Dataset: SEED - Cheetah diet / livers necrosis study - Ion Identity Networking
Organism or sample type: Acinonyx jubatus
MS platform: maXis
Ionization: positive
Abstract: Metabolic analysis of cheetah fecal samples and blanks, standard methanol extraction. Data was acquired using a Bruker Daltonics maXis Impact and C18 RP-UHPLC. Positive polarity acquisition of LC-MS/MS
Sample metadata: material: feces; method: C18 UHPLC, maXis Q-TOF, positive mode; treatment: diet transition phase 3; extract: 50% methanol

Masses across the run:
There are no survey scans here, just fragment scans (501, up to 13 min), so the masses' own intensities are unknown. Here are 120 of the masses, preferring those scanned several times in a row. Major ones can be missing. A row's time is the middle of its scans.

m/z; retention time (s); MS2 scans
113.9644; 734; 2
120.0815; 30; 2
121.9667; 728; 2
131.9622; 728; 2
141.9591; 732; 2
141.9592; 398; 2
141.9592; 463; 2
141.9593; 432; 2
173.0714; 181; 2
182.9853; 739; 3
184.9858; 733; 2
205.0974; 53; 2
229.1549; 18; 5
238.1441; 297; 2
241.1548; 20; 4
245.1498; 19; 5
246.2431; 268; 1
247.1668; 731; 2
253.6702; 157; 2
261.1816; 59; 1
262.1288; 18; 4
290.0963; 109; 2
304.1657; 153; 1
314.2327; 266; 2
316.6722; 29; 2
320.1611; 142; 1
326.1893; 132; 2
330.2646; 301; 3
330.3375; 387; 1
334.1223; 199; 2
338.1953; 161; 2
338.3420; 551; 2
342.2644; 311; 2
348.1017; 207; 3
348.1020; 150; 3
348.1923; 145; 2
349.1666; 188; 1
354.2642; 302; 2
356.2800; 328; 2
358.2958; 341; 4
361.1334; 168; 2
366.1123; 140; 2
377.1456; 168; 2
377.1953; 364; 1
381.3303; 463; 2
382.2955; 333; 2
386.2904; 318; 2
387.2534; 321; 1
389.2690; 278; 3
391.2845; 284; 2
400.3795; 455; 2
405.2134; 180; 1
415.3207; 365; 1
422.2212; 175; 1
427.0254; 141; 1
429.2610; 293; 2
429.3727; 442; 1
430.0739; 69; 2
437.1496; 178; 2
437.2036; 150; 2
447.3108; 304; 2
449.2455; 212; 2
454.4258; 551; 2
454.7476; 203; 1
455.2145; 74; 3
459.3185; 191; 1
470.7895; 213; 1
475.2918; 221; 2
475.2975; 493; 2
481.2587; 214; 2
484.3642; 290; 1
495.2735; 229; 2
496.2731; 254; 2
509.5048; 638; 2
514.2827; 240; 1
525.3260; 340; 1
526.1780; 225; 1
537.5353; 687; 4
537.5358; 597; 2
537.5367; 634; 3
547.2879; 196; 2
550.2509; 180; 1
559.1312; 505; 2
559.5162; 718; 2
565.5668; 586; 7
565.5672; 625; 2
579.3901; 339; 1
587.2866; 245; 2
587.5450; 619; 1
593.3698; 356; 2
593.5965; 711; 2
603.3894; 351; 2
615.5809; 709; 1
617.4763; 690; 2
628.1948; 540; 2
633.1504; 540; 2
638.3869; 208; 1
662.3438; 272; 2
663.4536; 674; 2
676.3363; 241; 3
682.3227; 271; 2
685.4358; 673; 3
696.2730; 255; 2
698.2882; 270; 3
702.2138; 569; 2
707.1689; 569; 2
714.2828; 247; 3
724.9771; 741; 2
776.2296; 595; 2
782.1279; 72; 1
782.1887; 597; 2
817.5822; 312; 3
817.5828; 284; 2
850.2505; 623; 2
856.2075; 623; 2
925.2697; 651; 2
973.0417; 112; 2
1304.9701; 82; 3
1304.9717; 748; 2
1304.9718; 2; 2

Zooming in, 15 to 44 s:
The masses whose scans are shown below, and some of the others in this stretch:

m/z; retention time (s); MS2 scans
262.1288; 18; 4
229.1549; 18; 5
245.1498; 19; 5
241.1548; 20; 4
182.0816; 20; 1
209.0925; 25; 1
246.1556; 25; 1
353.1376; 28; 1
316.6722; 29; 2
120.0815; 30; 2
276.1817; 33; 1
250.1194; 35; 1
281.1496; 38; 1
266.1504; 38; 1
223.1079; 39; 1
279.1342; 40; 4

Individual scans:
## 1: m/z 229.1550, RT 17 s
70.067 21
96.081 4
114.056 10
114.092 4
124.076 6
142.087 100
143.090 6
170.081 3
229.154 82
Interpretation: Tentatively Tmap, CC(C(=O)N1CCCC1C(=O)[O-])[N+](C)(C)C (C11H21N2O3, [M]+).
Candidates, with the chance of each: 0.68 Tmap, CC(C(=O)N1CCCC1C(=O)[O-])[N+](C)(C)C as [M]+; 0.03 C[N+](C)(C)CCC(=O)N1CCCC1C(=O)O as [M]+ (in silico); 0.29 not listed
Peaks: 96.081 C6H10N+; 114.056 C5H8NO2+; 124.076 C7H10NO+; 142.087 C7H12NO2+; 229.154 precursor

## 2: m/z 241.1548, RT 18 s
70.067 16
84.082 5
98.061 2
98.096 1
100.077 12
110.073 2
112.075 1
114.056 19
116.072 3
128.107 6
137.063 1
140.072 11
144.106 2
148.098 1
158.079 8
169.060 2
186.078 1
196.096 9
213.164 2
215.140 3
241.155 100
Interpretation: Composition C12H21N2O3+; not identified further. A better scan would help confirm this.
Peaks: 84.082 C5H10N+; 98.061 C5H8NO+; 98.096 C6H12N+; 100.077 C5H10NO+; 114.056 C5H8NO2+; 116.072 C5H10NO2+; 128.107 C7H14NO+; 140.072 C7H10NO2+; 148.098 C6H14NO3+; 215.140 C10H19N2O3+; 241.155 precursor

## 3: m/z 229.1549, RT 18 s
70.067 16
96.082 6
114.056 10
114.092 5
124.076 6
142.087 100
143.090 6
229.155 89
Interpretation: Tentatively Tmap, CC(C(=O)N1CCCC1C(=O)[O-])[N+](C)(C)C (C11H21N2O3, [M]+).
Candidates, with the chance of each: 0.69 Tmap, CC(C(=O)N1CCCC1C(=O)[O-])[N+](C)(C)C as [M]+; 0.03 C[N+](C)(C)CCC(=O)N1CCCC1C(=O)O as [M]+ (in silico); 0.28 not listed
Peaks: 96.082 C6H10N+; 114.056 C5H8NO2+; 114.092 C6H12NO+; 124.076 C7H10NO+; 142.087 C7H12NO2+; 229.155 precursor

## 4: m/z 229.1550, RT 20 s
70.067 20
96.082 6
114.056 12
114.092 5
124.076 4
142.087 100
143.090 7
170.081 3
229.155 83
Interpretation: Tentatively Tmap, CC(C(=O)N1CCCC1C(=O)[O-])[N+](C)(C)C (C11H21N2O3, [M]+).
Candidates, with the chance of each: 0.69 Tmap, CC(C(=O)N1CCCC1C(=O)[O-])[N+](C)(C)C as [M]+; 0.03 C[N+](C)(C)CCC(=O)N1CCCC1C(=O)O as [M]+ (in silico); 0.28 not listed
Peaks: 96.082 C6H10N+; 114.056 C5H8NO2+; 114.092 C6H12NO+; 124.076 C7H10NO+; 142.087 C7H12NO2+; 229.155 precursor

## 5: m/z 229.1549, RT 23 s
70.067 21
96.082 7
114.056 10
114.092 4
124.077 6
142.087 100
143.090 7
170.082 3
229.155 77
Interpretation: Tentatively Tmap, CC(C(=O)N1CCCC1C(=O)[O-])[N+](C)(C)C (C11H21N2O3, [M]+).
Candidates, with the chance of each: 0.69 Tmap, CC(C(=O)N1CCCC1C(=O)[O-])[N+](C)(C)C as [M]+; 0.03 C[N+](C)(C)CCC(=O)N1CCCC1C(=O)O as [M]+ (in silico); 0.28 not listed
Peaks: 96.082 C6H10N+; 114.056 C5H8NO2+; 114.092 C6H12NO+; 124.077 C7H10NO+; 142.087 C7H12NO2+; 229.155 precursor

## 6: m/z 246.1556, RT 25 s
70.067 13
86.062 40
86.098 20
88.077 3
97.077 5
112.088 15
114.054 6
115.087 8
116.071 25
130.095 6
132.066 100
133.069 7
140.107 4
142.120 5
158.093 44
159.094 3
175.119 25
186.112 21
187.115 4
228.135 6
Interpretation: Ion formula probably C9H20N5O3+. Likely class: Carboxylic acids and derivatives.
Candidates for C9H19N5O3 [M+H]+, with the chance of each: 0.15 alanylarginine, CC(N)C(=O)NC(CCCN=C(N)N)C(=O)O; 0.85 not listed
Peaks: 86.098 C5H12N+; 97.077 C5H9N2+; 112.088 C5H10N3+; 115.087 C5H11N2O+; 116.071 C5H10NO2+; 132.066 C5H10NO3+; 158.093 C6H12N3O2+; 175.119 C6H15N4O2+

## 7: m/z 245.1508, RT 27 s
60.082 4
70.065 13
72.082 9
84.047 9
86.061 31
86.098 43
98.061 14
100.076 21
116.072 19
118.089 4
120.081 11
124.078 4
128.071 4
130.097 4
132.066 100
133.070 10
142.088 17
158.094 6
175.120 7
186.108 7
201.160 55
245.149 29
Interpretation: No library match. No formula scored well. Fragments with one fitting formula: 132.066 C5H10NO3+, 100.076 C5H10NO+, 98.061 C5H8NO+, 86.061 C4H8NO+, 70.065 C4H8N+.

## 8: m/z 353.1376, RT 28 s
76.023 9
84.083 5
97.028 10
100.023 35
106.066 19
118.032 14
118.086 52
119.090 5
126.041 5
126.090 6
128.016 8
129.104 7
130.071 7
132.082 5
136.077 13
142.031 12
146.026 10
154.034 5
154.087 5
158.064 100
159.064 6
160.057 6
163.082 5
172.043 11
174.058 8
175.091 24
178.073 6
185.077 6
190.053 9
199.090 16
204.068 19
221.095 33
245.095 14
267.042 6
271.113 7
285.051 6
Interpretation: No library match. No formula scored well. Losses from the precursor: C5H8O4 to 221.095. Fragments with one fitting formula: 118.086 C5H12NO2+, 106.066 C7H8N+.

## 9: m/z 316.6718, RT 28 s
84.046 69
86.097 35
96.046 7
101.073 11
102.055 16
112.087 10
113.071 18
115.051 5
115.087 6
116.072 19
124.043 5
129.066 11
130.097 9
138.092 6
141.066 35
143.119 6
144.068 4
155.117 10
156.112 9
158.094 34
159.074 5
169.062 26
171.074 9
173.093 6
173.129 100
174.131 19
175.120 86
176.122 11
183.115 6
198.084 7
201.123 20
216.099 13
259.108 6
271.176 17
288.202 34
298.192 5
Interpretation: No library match. No formula scored well. Fragments with one fitting formula: 116.072 C5H10NO2+, 115.087 C5H11N2O+, 115.051 C4H7N2O2+, 113.071 C5H9N2O+, 112.087 C5H10N3+, 102.055 C4H8NO2+, 86.097 C5H12N+. Possible markers: 86.097 (leucine or isoleucine immonium).

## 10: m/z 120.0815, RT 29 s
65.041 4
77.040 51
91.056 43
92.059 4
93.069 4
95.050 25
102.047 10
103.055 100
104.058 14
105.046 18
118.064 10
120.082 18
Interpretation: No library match. No formula scored well. Losses from the precursor: NH3 to 103.055. Fragments with one fitting formula: 103.055 C8H7+.

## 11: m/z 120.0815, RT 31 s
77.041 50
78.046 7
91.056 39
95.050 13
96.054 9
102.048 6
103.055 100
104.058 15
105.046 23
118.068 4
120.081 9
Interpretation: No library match. No formula scored well. Losses from the precursor: NH3 to 103.055. Fragments with one fitting formula: 103.055 C8H7+.

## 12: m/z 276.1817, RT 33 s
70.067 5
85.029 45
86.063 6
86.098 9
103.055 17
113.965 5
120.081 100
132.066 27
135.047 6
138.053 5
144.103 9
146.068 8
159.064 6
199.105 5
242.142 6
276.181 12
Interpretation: Probably CAR 6:0;O, C13H25NO5, as [M+H]+.
Peaks: 85.029 C4H5O2+; 103.055 C8H7+; 120.081 C8H10N+; 132.066 C5H10NO3+; 144.103 C7H14NO2+; 276.181 precursor

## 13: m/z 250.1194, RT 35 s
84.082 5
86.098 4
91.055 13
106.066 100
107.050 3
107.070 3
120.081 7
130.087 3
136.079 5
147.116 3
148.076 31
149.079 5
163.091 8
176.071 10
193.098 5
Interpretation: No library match. No formula scored well. Fragments with one fitting formula: 120.081 C8H10N+, 106.066 C7H8N+, 91.055 C7H7+.

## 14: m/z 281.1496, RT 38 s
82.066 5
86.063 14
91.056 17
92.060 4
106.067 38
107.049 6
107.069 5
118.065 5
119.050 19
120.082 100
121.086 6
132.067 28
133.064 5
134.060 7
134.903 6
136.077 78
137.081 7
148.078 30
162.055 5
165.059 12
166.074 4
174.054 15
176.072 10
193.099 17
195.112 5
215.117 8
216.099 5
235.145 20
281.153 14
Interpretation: C14H21N2O4+; most likely C14H20N2O4 as [M+H]+. No structure assigned.
Candidates for C14H20N2O4 [M+H]+, with the chance of each: 0.04 CCCC(N)C(=O)NC(Cc1ccc(O)cc1)C(=O)O; 0.03 Tyrosyl-Valine, CC(C)C(NC(=O)C(N)Cc1ccc(O)cc1)C(=O)O; 0.03 CCCC(NC(=O)C(N)Cc1ccc(O)cc1)C(=O)O (in silico); 0.90 not listed
Peaks: 82.066 C5H8N+; 107.049 C7H7O+; 119.050 C8H7O+; 120.082 C8H10N+; 134.060 C8H8NO+; 136.077 C8H10NO+; 162.055 C9H8NO2+; 176.072 C10H10NO2+; 235.145 C13H19N2O2+; 281.153 precursor

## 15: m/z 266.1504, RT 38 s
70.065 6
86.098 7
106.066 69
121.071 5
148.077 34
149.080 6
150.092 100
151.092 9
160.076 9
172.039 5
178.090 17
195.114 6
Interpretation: C13H20N3O3+; most likely C13H19N3O3 as [M+H]+. No structure assigned.
Peaks: 70.065 C4H8N+; 86.098 C5H12N+; 106.066 C7H8N+; 148.077 C9H10NO+; 150.092 C9H12NO+; 160.076 C10H10NO+; 195.114 C10H15N2O2+

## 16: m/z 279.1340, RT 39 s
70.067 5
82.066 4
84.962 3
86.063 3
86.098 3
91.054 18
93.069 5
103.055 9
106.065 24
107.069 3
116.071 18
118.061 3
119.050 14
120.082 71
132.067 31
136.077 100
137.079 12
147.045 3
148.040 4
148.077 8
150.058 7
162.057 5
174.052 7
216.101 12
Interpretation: [M+H]+ of C14H18N2O4; a weak lead is tyrosyl-proline, NC(Cc1ccc(O)cc1)C(=O)N1CCCC1C(=O)O or something close to it. Likely class: Carboxylic acids and derivatives.
Peaks: 91.054 C7H7+; 93.069 C7H9+; 103.055 C8H7+; 106.065 C7H8N+; 116.071 C5H10NO2+; 119.050 C8H7O+; 120.082 C8H10N+; 136.077 C8H10NO+; 148.077 C9H10NO+

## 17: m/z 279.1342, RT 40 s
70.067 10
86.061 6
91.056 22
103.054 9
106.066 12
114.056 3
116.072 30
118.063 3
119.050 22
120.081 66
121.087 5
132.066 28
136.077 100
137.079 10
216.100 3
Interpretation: [M+H]+ of C14H18N2O4; a weak lead is tyrosyl-proline, NC(Cc1ccc(O)cc1)C(=O)N1CCCC1C(=O)O or something close to it. Likely class: Carboxylic acids and derivatives.
Peaks: 86.061 C4H8NO+; 103.054 C8H7+; 106.066 C7H8N+; 116.072 C5H10NO2+; 119.050 C8H7O+; 120.081 C8H10N+; 132.066 C5H10NO3+; 136.077 C8H10NO+

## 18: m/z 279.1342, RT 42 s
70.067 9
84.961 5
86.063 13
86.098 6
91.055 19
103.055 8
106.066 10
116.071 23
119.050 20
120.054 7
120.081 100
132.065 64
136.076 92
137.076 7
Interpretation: [M+H]+ of C14H18N2O4; a weak lead is tyrosyl-proline, NC(Cc1ccc(O)cc1)C(=O)N1CCCC1C(=O)O or something close to it.
Peaks: 91.055 C7H7+; 103.055 C8H7+; 106.066 C7H8N+; 116.071 C5H10NO2+; 119.050 C8H7O+; 120.081 C8H10N+; 132.065 C5H10NO3+; 136.076 C8H10NO+

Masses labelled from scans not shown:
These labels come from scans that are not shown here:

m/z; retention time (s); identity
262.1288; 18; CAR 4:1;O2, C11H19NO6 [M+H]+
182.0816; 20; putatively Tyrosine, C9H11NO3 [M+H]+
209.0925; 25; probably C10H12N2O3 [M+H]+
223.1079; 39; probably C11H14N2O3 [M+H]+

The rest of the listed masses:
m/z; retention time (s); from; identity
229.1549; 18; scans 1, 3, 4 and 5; tentatively Tmap, C11H21N2O3 [M]+
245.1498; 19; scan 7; unlabelled
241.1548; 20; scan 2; probably C12H21N2O3+
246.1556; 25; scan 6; tentatively C9H20N5O3+
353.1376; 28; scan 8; unlabelled
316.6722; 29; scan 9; unlabelled
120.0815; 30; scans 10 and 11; unlabelled
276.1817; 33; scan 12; likely CAR 6:0;O, C13H25NO5 [M+H]+
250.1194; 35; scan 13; unlabelled
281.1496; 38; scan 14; probably C14H20N2O4 [M+H]+
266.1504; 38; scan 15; probably C13H19N3O3 [M+H]+
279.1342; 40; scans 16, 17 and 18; tentatively tyrosyl-proline or an isomer, C14H18N2O4 [M+H]+